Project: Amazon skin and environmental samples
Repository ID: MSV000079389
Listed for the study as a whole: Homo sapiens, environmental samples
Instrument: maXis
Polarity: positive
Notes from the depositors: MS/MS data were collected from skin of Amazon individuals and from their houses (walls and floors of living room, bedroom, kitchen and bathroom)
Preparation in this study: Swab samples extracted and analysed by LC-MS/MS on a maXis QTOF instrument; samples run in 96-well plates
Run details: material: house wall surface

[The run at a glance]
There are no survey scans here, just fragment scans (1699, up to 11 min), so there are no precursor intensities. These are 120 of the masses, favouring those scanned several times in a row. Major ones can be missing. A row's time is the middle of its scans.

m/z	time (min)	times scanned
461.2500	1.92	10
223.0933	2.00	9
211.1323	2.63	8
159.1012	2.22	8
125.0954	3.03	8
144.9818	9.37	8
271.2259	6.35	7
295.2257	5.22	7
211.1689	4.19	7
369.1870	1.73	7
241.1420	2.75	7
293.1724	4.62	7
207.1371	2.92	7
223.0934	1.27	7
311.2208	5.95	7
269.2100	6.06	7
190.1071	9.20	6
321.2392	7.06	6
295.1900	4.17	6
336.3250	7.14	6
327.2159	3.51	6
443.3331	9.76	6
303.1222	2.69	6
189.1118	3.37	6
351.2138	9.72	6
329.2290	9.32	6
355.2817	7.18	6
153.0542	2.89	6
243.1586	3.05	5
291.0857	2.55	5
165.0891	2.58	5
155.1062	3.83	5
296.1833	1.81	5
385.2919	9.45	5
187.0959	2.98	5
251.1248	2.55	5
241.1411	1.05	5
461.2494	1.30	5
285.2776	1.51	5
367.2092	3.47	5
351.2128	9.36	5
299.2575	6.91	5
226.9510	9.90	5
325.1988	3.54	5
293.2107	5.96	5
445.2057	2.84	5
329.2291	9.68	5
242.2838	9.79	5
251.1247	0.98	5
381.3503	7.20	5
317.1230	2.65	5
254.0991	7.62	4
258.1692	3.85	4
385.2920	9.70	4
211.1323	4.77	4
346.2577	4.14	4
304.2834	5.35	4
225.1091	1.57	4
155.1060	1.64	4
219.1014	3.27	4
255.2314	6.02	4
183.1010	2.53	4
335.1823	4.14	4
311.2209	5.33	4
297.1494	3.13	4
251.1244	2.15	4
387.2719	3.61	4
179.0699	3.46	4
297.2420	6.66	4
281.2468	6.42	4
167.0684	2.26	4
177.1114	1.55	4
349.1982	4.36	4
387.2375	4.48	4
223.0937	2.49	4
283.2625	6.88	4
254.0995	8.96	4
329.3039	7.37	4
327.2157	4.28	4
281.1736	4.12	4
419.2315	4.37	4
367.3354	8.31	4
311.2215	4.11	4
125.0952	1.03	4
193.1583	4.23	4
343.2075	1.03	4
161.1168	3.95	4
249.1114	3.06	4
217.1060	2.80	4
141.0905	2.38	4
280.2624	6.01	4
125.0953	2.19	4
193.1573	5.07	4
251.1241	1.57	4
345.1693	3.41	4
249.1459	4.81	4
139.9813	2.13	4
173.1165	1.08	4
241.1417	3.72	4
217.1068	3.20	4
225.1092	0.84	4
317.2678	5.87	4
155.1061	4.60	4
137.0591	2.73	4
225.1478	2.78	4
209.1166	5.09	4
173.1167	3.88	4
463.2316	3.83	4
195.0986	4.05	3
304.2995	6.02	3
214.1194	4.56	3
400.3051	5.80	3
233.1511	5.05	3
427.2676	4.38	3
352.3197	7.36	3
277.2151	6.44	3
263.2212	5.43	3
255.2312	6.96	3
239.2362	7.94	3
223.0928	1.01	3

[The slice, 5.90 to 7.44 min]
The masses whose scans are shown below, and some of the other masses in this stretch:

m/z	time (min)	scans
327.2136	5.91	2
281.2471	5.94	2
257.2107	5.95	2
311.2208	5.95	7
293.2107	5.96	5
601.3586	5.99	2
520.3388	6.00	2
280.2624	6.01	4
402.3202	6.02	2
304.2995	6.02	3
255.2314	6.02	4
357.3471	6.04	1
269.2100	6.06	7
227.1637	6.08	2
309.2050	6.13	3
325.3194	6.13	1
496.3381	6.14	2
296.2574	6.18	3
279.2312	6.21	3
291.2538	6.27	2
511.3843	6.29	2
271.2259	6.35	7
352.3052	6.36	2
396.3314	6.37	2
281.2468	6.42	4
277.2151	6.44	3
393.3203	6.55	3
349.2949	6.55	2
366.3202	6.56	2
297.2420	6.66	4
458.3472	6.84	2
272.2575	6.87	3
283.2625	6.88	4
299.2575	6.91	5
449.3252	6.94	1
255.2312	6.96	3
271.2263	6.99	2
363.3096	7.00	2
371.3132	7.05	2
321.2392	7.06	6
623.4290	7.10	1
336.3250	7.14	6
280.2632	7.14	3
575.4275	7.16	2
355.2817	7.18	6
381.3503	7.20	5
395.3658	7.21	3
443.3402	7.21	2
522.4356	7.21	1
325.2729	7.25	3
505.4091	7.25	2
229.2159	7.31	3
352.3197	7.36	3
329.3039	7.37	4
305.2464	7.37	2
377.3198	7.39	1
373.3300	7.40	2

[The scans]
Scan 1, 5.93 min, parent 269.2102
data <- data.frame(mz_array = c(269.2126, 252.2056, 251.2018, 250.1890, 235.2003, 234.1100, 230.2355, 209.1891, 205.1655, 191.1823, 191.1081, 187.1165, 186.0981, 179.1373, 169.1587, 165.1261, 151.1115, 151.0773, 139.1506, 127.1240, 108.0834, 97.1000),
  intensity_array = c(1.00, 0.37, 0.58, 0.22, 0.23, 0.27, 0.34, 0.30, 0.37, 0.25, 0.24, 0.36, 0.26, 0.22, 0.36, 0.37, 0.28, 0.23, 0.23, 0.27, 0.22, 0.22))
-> Composition C16H29O3+; not identified further. This scan alone may not settle the call. Some main peaks are unassigned, so the spectrum may be mixed.

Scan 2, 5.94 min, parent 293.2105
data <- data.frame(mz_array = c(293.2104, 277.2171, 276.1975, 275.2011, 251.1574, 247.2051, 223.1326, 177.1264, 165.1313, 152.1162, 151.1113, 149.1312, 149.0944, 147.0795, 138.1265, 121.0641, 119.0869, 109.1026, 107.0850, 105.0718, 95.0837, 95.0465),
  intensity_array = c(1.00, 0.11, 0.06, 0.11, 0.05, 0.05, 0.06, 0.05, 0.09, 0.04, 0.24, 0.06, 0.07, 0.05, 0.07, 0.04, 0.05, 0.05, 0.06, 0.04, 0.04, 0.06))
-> Composition C18H29O3+; not identified further.

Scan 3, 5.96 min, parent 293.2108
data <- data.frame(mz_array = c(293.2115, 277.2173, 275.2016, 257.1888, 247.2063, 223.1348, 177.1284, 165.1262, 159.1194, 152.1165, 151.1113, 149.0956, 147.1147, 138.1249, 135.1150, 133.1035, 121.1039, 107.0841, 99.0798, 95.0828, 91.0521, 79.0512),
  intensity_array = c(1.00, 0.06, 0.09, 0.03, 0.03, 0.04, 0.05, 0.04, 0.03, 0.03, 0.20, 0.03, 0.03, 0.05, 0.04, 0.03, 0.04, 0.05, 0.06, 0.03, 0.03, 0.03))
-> Composition C18H29O3+; not identified further.

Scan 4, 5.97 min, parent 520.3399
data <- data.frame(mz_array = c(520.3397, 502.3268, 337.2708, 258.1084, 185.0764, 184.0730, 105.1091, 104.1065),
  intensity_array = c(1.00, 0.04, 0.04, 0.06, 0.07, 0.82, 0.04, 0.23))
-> Fragments are those of a lysophosphatidylcholine. Mass fits LPC 18:2, C26H50NO7P, as [M+H]+.
Annotated peaks: m/z 520.3397 C26H51NO7P+ precursor; m/z 502.3268 C26H49NO6P+ loss of H2O; m/z 258.1084 C8H21NO6P+; m/z 184.0730 C5H15NO4P+; m/z 104.1065 C5H14NO+

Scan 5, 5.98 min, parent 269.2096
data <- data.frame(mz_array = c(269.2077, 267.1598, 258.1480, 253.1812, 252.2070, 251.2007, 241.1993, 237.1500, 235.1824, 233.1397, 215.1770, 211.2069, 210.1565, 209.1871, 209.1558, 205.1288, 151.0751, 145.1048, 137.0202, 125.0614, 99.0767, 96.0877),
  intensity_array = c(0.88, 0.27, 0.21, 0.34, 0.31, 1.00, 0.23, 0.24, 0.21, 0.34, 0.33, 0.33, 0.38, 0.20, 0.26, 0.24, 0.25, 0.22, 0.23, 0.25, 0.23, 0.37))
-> Losses from the precursor: 3 H2O to 215.1770, C2H4O2 to 209.1871.

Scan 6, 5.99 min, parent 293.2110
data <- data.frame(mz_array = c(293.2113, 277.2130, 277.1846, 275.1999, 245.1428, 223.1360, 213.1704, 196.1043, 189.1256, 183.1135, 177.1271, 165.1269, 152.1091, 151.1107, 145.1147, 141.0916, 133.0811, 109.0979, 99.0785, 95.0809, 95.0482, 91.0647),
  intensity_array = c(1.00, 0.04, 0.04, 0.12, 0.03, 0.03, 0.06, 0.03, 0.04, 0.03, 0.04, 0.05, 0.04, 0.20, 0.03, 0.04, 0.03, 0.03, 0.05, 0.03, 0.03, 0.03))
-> Ion C18H29O3+, likely [M+H]+ of C18H28O3; structure open.

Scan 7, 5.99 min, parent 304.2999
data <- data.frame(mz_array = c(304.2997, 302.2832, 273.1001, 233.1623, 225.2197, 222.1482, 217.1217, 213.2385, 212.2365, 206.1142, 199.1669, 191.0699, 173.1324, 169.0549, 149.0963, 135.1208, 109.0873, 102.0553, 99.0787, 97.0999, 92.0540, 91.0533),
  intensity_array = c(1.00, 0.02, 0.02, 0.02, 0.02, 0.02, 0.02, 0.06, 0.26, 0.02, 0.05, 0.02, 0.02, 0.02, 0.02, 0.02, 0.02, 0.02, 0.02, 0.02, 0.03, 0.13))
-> [M]+ of C21H38N; a weak lead is Benzododecinium, CCCCCCCCCCCC[N+](C)(C)Cc1ccccc1 or something close to it. (p = 0.62). Class: Benzene and substituted derivatives.
Annotated peaks: m/z 304.2997 C21H38N+ precursor; m/z 212.2365 C14H30N+ loss of C7H8; m/z 91.0533 C7H7+

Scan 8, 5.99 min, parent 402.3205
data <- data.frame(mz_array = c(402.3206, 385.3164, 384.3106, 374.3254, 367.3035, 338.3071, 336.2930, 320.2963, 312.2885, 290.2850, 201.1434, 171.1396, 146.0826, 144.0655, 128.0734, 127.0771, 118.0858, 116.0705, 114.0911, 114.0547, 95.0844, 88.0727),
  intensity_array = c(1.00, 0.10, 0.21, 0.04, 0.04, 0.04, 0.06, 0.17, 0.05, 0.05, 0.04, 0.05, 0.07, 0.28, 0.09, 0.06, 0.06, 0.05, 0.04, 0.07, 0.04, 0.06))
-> Ion formula probably C22H44NO5+. (p = 0.75).
Annotated peaks: m/z 384.3106 C22H42NO4+ loss of H2O; m/z 374.3254 C21H44NO4+ loss of CO; m/z 338.3071 C21H40NO2+ loss of CH2O2 + H2O; m/z 320.2963 C21H38NO+; m/z 312.2885 C19H38NO2+ loss of C3H6O3; m/z 290.2850 C20H36N+; m/z 144.0655 C6H10NO3+; m/z 118.0858 C5H12NO2+; m/z 116.0705 C5H10NO2+; m/z 114.0911 C6H12NO+; m/z 114.0547 C5H8NO2+

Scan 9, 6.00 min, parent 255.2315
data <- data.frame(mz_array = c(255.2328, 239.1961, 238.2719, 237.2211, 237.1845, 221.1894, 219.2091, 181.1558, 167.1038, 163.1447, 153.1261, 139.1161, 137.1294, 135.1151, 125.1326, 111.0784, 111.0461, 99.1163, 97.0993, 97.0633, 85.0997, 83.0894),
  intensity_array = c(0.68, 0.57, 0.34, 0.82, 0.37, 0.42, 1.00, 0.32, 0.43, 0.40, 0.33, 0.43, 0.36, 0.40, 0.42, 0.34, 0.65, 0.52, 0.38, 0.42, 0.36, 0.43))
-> Composition C16H31O2+; not identified further. This scan alone may not settle the call. Some main peaks are unassigned, so the spectrum may be mixed.

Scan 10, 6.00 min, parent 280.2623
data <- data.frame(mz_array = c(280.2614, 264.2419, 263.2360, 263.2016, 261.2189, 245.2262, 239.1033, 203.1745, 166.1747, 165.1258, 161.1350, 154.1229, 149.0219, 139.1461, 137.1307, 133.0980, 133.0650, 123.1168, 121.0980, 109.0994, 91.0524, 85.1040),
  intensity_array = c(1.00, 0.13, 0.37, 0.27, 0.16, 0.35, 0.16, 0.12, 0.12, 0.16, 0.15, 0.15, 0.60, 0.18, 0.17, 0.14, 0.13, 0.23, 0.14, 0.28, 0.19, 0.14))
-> Composition C18H34NO+; not identified further. This scan alone may not settle the call.

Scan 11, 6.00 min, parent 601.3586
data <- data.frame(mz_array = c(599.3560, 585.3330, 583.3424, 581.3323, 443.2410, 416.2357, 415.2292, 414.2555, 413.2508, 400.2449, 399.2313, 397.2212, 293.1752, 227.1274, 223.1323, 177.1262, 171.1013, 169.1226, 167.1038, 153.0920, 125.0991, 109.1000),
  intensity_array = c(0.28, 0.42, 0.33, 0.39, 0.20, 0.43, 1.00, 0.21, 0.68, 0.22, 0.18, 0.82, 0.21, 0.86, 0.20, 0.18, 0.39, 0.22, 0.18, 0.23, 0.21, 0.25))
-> Ion formula probably C31H53O11+.

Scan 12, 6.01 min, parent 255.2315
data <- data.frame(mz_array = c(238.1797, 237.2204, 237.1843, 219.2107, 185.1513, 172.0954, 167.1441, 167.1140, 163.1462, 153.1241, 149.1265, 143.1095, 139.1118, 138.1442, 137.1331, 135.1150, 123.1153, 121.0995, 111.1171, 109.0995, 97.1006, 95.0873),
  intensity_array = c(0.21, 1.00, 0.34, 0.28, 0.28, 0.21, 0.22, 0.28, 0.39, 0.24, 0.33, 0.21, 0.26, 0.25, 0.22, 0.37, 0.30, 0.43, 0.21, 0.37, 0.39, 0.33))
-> Composition C16H31O2+; not identified further. Some main peaks are unassigned, so the spectrum may be mixed.

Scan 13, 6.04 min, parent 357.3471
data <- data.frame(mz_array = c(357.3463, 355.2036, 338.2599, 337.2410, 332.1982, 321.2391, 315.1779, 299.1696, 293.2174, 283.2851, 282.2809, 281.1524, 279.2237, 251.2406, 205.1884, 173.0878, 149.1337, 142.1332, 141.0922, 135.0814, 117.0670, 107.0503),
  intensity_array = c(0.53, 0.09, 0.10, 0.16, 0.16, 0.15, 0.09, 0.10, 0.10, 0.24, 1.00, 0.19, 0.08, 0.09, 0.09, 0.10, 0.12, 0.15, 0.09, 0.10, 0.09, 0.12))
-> Low-mass fragments fit 142.1332 C7H16N3+, 135.0814 C9H11O+.

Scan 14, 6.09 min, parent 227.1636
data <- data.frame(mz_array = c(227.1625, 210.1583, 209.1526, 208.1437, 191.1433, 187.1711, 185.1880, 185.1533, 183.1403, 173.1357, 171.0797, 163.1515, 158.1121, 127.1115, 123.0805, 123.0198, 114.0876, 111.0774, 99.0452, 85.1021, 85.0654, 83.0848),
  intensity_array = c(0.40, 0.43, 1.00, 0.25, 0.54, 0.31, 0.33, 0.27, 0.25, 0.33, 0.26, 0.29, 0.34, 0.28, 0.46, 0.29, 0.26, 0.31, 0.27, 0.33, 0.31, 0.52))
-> Ion formula probably C13H23O3+.

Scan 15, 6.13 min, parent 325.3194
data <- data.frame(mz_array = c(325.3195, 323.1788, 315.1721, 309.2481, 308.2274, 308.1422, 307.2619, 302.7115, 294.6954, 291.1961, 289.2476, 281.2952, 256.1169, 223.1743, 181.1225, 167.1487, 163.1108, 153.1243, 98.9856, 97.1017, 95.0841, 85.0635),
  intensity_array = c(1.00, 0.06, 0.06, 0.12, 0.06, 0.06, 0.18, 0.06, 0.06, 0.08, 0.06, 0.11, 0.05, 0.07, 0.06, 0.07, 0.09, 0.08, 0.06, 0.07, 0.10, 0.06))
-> Low-mass fragments fit 97.1017 C7H13+.

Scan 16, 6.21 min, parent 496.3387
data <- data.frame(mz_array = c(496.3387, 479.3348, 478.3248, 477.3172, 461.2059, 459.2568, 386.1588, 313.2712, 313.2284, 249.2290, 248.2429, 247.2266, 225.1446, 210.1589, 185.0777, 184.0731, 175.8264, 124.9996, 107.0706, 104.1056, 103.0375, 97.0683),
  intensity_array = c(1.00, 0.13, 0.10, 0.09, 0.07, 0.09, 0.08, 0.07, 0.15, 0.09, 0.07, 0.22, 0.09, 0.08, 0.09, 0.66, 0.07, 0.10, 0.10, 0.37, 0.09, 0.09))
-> lysophosphatidylcholine; LPC 16:0; C24H50NO7P; [M+H]+. The spectrum gives chain length, not branching or attachment site.
Annotated peaks: m/z 496.3387 C24H51NO7P+ precursor; m/z 247.2266 C14H31O3+; m/z 184.0731 C5H15NO4P+; m/z 124.9996 C2H6O4P+; m/z 107.0706 C4H11O3+

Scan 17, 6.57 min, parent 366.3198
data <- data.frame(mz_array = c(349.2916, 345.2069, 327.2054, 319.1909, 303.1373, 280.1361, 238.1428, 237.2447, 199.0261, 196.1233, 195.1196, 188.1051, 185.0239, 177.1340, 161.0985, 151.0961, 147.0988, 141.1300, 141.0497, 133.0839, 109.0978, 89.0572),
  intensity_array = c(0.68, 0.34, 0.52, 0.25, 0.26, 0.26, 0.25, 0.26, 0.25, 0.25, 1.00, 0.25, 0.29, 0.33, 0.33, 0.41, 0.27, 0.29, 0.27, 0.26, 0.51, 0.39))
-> Losses from the precursor: NH3 to 349.2916.

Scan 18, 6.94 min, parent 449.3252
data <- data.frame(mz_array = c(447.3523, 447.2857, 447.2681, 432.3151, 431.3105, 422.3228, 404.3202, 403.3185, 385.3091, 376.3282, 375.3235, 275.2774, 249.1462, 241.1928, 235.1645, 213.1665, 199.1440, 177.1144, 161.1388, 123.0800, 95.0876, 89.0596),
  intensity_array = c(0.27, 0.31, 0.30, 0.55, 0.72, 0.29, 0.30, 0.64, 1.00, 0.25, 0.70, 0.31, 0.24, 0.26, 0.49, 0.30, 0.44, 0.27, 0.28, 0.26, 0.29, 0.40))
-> Losses from the precursor: CH2O2 to 403.3185, CH2O2 + H2O to 385.3091, C2H2O3 to 375.3235. Low-mass fragments fit 161.1388 C6H17N4O+, 89.0596 C4H9O2+. Commonly read as 89.0596 (polyethylene glycol unit), though other structures fit.

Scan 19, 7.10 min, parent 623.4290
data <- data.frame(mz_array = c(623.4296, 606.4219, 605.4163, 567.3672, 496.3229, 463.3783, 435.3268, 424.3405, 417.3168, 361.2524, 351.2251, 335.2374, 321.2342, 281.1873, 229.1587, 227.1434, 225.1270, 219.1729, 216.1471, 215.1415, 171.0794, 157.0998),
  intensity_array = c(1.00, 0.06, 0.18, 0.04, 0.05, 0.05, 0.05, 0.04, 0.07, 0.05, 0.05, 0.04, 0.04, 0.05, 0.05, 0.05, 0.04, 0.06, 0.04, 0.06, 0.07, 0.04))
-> Losses from the precursor: H2O to 605.4163, C4H8 to 567.3672.

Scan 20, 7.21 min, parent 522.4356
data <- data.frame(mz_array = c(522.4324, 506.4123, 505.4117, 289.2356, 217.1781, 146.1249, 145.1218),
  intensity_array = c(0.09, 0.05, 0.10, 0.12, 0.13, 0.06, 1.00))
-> Tentatively 1,6,11,16,21,26,31-heptaoxacyclopentatriacontane, C1CCOCCCCOCCCCOCCCCOCCCCOCCCCOCCCCOC1 (C28H56O7, [M+NH4]+). (p = 0.63). Class: Organooxygen compounds.
Annotated peaks: m/z 522.4324 C28H60NO7+ precursor; m/z 505.4117 C28H57O7+ loss of NH3; m/z 289.2356 C16H33O4+; m/z 145.1218 C8H17O2+
Structure candidates for C28H56O7 [M+NH4]+, most likely first: 1,6,11,16,21,26,31-heptaoxacyclopentatriacontane, C1CCOCCCCOCCCCOCCCCOCCCCOCCCCOCCCCOC1 0.63; not listed 0.37

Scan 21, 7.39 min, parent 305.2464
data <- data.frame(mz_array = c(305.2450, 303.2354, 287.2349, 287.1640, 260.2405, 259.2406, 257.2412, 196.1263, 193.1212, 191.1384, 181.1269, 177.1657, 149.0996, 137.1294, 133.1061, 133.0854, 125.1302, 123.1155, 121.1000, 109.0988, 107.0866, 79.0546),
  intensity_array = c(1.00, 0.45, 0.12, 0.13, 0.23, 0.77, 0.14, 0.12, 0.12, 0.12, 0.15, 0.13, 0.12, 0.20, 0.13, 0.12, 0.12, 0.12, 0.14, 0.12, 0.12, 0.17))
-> Losses from the precursor: H2O to 287.2349, CH2O2 to 259.2406, CH4S to 257.2412. Low-mass fragments fit 79.0546 C6H7+.

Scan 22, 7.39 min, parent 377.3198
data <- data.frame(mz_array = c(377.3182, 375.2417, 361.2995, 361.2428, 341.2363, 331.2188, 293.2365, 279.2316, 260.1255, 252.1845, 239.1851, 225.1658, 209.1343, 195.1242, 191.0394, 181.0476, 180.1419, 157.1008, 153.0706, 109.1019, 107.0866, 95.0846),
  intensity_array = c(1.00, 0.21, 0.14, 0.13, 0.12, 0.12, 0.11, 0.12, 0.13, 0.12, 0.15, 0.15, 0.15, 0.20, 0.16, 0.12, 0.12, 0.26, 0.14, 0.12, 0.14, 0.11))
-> Ion formula probably C28H41+. Some main peaks are unassigned, so the spectrum may be mixed.

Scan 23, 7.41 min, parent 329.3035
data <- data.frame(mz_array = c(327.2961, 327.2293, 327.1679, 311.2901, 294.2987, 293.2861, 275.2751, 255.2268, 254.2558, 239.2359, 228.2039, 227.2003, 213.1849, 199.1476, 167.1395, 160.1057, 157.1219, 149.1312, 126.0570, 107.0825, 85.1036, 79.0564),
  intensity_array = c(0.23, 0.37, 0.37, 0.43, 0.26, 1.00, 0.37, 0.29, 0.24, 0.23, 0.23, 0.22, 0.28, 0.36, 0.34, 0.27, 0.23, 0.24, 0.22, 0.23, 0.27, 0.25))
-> Ion formula probably C20H41O3+. This scan alone may not settle the call. Some main peaks are unassigned, so the spectrum may be mixed.

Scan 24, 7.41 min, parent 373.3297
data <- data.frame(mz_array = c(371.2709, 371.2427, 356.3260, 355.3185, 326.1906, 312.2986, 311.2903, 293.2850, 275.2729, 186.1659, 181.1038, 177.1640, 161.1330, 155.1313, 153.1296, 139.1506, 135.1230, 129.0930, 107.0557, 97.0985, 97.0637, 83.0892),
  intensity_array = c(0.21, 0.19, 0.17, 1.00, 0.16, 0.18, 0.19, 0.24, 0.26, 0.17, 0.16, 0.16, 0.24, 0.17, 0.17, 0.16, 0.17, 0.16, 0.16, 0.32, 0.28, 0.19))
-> Ion formula probably C22H45O4+. This scan alone may not settle the call. Some main peaks are unassigned, so the spectrum may be mixed.

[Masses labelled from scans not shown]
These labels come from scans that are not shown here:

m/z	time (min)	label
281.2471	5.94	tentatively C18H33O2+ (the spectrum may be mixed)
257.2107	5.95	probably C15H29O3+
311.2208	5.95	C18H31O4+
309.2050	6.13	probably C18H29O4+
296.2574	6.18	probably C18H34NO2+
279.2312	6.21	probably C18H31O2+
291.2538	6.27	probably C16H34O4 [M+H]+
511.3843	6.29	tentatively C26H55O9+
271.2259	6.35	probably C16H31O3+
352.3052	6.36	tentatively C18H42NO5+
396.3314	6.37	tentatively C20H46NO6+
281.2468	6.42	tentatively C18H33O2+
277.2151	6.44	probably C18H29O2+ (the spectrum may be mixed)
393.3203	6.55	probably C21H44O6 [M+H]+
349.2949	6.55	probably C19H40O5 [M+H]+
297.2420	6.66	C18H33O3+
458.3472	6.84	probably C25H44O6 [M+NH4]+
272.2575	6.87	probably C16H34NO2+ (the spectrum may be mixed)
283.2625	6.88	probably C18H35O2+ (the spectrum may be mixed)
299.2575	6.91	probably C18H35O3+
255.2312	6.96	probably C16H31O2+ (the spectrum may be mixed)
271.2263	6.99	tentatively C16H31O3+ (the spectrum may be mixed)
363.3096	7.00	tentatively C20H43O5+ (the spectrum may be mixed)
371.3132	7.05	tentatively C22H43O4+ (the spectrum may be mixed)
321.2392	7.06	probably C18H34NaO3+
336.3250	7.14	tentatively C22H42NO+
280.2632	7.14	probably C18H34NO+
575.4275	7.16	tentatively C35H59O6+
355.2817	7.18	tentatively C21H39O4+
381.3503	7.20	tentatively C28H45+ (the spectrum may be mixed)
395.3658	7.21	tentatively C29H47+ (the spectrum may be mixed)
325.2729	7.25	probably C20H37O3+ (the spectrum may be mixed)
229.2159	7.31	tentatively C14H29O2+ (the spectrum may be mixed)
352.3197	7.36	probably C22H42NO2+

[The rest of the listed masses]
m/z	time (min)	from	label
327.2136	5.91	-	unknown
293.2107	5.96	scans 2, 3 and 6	probably C18H28O3 [M+H]+
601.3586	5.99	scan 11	tentatively C31H53O11+
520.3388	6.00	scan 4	LPC 18:2, C26H50NO7P [M+H]+
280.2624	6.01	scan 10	probably C18H34NO+
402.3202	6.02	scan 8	tentatively C22H44NO5+
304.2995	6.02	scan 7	tentatively Benzododecinium or an isomer, C21H38N [M]+, usually a lab contaminant
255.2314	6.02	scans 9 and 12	probably C16H31O2+ (the spectrum may be mixed)
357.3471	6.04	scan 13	unknown
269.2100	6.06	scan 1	probably C16H29O3+ (the spectrum may be mixed)
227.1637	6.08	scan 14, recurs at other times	tentatively C13H23O3+ (perhaps background, or a peak's tail)
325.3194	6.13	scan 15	unknown
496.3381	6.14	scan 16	LPC 16:0, C24H50NO7P [M+H]+
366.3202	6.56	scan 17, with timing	probably [M+NH4]+ of the molecule that gives 349.2949 (C19H40O5)
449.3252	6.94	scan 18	unknown
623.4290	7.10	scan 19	unknown
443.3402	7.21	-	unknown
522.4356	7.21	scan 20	tentatively 1,6,11,16,21,26,31-heptaoxacyclopentatriacontane, C28H56O7 [M+NH4]+, usually a lab contaminant
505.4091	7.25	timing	probably [M+H]+ of the molecule that gives 522.4356 (C28H56O7), usually a lab contaminant
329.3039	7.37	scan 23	tentatively C20H41O3+ (the spectrum may be mixed)
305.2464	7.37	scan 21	unknown
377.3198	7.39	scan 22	tentatively C28H41+ (the spectrum may be mixed)
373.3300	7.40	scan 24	tentatively C22H45O4+ (the spectrum may be mixed)

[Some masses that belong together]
- At 6.55 min, 2 masses probably come from one molecule, C19H40O5: 349.2949 [M+H]+ and 366.3202 [M+NH4]+.
- At 7.21 min, 2 masses probably come from one molecule, tentatively 1,6,11,16,21,26,31-heptaoxacyclopentatriacontane (C28H56O7), usually a lab contaminant: 522.4356 [M+NH4]+ and 505.4091 [M+H]+.